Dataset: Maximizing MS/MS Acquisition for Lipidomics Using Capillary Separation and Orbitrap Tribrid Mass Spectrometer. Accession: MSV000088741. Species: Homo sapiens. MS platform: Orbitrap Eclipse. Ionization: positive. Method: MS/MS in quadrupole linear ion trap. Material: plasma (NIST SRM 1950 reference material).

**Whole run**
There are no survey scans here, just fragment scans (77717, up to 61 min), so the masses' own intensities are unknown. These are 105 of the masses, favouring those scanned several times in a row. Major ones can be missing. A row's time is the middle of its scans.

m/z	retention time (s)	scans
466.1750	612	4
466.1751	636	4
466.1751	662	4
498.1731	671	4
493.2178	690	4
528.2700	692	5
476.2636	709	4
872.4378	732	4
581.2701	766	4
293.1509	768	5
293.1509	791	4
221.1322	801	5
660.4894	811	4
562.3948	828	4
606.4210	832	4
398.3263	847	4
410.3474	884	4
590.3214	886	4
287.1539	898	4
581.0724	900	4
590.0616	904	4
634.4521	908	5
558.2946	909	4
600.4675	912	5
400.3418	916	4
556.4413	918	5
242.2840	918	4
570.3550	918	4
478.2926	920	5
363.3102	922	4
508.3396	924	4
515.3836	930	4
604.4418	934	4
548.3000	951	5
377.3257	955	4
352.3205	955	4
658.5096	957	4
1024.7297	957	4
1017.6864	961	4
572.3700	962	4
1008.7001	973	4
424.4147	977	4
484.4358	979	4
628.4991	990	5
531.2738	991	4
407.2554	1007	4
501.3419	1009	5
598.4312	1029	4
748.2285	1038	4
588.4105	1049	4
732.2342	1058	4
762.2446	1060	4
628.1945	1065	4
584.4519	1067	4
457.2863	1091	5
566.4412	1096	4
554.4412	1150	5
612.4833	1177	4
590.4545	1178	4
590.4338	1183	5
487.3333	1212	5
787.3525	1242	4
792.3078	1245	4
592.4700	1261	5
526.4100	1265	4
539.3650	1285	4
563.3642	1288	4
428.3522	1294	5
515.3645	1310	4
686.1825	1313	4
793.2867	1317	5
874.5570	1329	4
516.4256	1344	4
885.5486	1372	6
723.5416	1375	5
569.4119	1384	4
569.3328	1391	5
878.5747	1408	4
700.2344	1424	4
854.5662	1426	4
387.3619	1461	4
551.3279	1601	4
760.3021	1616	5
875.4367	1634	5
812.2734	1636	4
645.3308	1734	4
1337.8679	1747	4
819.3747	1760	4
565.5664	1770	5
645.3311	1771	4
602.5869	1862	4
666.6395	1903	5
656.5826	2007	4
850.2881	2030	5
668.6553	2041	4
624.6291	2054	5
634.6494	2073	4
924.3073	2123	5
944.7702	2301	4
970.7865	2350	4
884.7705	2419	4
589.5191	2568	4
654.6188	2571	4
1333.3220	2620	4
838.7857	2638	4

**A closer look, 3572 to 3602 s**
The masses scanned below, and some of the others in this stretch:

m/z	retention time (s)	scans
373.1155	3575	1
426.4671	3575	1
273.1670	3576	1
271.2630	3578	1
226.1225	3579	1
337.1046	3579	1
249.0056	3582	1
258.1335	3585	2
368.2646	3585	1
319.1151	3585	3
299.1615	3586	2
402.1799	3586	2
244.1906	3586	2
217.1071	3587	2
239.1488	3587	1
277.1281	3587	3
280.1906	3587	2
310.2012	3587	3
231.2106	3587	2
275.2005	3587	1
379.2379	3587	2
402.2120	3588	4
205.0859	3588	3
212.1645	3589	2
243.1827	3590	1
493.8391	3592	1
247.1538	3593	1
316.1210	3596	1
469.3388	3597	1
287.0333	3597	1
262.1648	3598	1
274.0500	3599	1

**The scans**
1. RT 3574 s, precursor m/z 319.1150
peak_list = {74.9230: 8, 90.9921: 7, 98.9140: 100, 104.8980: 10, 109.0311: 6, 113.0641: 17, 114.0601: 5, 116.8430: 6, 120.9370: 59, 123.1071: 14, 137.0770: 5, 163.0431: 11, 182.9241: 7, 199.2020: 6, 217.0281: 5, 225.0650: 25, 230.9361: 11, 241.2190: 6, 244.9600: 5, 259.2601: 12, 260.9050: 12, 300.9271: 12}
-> Best ion formula, uncertain: C15H20NaO6+. Some main peaks are unassigned, so the spectrum may be mixed.

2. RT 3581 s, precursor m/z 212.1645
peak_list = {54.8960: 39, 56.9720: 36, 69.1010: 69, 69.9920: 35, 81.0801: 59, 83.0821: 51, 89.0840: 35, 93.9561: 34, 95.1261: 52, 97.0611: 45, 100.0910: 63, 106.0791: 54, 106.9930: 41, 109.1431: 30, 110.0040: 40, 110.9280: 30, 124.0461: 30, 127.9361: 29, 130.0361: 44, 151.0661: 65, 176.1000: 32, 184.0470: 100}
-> Best ion formula, uncertain: C12H22NO2+.

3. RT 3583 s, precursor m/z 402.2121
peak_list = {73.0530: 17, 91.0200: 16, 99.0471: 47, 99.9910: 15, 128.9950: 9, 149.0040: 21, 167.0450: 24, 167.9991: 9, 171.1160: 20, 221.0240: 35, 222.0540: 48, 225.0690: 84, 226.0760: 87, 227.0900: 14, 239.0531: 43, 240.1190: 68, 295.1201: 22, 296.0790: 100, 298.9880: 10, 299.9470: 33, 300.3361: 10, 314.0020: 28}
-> Likely siloxane background ion. This scan alone may not settle the call.

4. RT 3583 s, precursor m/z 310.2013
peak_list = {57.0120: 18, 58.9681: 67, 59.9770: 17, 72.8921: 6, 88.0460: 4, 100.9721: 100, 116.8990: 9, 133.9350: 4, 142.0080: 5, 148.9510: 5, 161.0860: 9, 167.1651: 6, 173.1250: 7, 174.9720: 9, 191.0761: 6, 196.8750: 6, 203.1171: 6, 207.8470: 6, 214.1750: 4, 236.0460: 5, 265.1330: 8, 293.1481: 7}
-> Best ion formula, uncertain: C17H28NO4+. This scan alone may not settle the call. Some main peaks are unassigned, so the spectrum may be mixed.

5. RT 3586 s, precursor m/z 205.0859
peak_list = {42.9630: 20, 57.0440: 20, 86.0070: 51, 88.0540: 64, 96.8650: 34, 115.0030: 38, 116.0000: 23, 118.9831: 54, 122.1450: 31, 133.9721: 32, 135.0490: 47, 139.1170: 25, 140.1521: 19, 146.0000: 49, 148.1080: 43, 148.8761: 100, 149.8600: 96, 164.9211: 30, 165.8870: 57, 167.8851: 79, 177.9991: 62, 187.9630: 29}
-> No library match. No confident formula.

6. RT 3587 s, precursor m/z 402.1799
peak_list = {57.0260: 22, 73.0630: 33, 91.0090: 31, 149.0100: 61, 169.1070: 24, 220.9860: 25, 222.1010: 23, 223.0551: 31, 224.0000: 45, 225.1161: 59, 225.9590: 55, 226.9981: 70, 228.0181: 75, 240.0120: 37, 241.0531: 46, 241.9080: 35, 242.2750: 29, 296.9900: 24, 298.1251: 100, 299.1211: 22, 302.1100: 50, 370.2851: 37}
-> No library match. No confident formula.

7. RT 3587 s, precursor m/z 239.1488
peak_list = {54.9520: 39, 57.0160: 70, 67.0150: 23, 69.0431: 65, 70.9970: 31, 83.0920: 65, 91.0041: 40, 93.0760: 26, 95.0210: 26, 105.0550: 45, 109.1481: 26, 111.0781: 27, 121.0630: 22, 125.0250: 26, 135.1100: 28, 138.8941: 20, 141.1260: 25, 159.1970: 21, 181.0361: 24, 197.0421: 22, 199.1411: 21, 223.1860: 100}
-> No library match. No confident formula.

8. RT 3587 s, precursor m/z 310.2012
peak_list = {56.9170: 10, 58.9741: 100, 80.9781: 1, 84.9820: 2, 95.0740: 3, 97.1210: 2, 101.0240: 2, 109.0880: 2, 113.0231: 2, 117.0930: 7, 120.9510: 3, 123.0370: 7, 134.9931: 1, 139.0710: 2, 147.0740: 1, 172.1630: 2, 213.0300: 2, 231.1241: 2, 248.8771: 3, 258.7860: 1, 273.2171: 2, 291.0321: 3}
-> Best ion formula, uncertain: C17H28NO4+. Some main peaks are unassigned, so the spectrum may be mixed.

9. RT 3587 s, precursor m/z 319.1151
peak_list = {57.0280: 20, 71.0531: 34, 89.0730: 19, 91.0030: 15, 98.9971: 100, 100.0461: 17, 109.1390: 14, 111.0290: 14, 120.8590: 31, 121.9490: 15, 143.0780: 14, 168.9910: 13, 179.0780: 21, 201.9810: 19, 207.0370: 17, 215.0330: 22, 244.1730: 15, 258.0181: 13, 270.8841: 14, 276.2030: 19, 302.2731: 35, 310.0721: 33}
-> Best ion formula, uncertain: C15H20NaO6+. Some main peaks are unassigned, so the spectrum may be mixed.

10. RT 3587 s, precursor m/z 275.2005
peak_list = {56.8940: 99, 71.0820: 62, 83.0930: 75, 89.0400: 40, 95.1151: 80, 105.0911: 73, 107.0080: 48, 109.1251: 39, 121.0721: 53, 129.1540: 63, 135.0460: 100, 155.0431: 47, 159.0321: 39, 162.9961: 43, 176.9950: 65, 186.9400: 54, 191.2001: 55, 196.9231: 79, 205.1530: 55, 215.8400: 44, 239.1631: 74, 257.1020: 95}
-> Best ion formula, uncertain: C18H27O2+. Some main peaks are unassigned, so the spectrum may be mixed.

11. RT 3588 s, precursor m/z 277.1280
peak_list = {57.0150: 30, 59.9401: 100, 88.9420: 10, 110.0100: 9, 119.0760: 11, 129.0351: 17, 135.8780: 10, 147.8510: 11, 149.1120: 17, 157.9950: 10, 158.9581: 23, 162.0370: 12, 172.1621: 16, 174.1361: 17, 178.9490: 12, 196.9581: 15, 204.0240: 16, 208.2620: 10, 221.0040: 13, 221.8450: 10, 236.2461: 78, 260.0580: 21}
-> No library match. No confident formula.

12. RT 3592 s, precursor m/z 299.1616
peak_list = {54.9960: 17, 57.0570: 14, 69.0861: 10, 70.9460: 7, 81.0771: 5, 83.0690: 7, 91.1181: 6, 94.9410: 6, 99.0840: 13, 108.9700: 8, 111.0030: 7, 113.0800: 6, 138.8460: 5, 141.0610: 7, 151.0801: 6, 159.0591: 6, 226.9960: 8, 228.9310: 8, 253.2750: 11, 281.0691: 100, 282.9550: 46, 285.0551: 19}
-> Best ion formula, uncertain: C17H24NaO3+. This ion alone may not settle the call.

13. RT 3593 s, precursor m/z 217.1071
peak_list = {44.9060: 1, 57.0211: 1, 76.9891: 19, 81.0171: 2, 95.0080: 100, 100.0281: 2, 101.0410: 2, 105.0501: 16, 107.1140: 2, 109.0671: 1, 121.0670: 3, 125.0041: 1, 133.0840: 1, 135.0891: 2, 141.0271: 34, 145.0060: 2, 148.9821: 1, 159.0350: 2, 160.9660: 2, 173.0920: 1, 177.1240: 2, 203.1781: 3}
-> Best ion formula, uncertain: C10H17O5+. This ion alone may not settle the call. Some main peaks are unassigned, so the spectrum may be mixed.

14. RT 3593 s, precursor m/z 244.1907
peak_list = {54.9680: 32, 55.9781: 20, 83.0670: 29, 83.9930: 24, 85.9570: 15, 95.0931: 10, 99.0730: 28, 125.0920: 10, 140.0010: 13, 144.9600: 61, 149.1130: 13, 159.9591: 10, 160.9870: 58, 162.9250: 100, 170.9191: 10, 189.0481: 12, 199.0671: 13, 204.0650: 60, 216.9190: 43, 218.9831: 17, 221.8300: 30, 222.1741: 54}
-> Best ion formula, uncertain: C13H26NO3+. Some main peaks are unassigned, so the spectrum may be mixed.

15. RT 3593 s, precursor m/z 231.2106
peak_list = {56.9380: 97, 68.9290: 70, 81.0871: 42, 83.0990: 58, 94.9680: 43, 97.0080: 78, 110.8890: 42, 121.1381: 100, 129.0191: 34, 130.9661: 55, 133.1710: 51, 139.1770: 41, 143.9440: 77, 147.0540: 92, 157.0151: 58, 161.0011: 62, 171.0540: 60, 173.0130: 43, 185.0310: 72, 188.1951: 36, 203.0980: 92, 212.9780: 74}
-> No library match. No confident formula.

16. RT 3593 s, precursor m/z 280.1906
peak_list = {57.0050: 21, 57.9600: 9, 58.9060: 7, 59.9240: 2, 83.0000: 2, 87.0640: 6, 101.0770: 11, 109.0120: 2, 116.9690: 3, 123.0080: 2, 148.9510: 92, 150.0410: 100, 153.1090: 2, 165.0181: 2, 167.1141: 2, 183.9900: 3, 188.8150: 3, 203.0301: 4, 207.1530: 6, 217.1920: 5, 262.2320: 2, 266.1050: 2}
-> Best ion formula, uncertain: C16H26NO3+. Some main peaks are unassigned, so the spectrum may be mixed.

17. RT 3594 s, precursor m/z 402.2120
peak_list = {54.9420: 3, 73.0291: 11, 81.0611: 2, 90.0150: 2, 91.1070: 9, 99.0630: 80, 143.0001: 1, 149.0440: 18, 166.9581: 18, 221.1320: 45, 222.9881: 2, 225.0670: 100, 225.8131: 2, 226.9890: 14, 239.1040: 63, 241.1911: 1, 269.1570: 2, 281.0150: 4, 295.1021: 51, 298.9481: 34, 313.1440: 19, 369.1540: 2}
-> Likely siloxane background ion. This scan alone may not settle the call.

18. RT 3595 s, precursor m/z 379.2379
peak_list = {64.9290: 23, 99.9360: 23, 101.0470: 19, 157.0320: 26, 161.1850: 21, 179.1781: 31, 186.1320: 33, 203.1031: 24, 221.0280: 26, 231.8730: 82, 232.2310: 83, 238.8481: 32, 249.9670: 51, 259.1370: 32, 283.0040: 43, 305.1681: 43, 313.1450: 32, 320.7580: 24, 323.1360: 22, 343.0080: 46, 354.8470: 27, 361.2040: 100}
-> Best ion formula, uncertain: C24H31N2O2+.

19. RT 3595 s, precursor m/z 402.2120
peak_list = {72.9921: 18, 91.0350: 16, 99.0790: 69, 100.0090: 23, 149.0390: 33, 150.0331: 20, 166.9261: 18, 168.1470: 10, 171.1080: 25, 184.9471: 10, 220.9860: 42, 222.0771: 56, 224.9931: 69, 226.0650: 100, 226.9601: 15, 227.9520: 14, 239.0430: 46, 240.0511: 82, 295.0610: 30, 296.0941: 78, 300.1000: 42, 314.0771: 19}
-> Likely siloxane background ion. This scan alone may not settle the call.

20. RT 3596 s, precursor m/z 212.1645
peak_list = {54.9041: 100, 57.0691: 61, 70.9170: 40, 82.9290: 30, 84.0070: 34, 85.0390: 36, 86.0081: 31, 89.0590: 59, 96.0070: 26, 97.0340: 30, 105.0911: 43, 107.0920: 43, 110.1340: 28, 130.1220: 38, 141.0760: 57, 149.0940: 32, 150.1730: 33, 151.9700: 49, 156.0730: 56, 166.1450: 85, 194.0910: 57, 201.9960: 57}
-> Best ion formula, uncertain: C12H22NO2+.

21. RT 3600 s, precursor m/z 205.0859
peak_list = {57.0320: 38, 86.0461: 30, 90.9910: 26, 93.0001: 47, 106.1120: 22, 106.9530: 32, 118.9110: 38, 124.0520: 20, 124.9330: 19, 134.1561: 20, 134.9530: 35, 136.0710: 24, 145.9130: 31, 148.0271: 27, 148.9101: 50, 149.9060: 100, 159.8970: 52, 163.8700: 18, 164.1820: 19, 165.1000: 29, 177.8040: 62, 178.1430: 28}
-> Best ion formula, uncertain: C12H13O3+. Some main peaks are unassigned, so the spectrum may be mixed.

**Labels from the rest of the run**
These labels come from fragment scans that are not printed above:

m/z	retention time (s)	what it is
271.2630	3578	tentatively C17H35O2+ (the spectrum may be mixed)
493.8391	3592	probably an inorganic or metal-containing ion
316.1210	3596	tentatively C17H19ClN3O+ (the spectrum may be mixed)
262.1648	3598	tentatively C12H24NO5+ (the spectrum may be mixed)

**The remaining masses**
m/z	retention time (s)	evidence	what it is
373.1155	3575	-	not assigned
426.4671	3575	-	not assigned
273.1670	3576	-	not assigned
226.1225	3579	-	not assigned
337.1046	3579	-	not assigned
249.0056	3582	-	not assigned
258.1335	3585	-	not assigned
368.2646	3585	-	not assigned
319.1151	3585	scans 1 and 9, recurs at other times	tentatively C15H20NaO6+ (the spectrum may be mixed) (perhaps background, or a peak's tail)
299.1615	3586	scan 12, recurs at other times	tentatively C17H24NaO3+ (perhaps background, or a peak's tail)
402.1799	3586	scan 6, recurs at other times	not assigned (perhaps background, or a peak's tail)
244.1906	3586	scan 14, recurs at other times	tentatively C13H26NO3+ (the spectrum may be mixed) (perhaps background, or a peak's tail)
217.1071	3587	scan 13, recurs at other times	tentatively C10H17O5+ (the spectrum may be mixed) (perhaps background, or a peak's tail)
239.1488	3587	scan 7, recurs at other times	not assigned (perhaps background, or a peak's tail)
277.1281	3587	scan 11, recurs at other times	not assigned (perhaps background, or a peak's tail)
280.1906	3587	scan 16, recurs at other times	tentatively C16H26NO3+ (the spectrum may be mixed) (perhaps background, or a peak's tail)
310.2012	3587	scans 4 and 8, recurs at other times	tentatively C17H28NO4+ (the spectrum may be mixed) (perhaps background, or a peak's tail)
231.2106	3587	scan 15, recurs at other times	not assigned (perhaps background, or a peak's tail)
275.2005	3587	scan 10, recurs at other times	tentatively C18H27O2+ (the spectrum may be mixed) (perhaps background, or a peak's tail)
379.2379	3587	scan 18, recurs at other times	tentatively C24H31N2O2+ (perhaps background, or a peak's tail)
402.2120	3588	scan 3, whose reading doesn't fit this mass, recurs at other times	not assigned (perhaps background, or a peak's tail)
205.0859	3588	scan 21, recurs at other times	tentatively C12H13O3+ (the spectrum may be mixed) (perhaps background, or a peak's tail)
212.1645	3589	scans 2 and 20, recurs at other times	tentatively C12H22NO2+ (perhaps background, or a peak's tail)
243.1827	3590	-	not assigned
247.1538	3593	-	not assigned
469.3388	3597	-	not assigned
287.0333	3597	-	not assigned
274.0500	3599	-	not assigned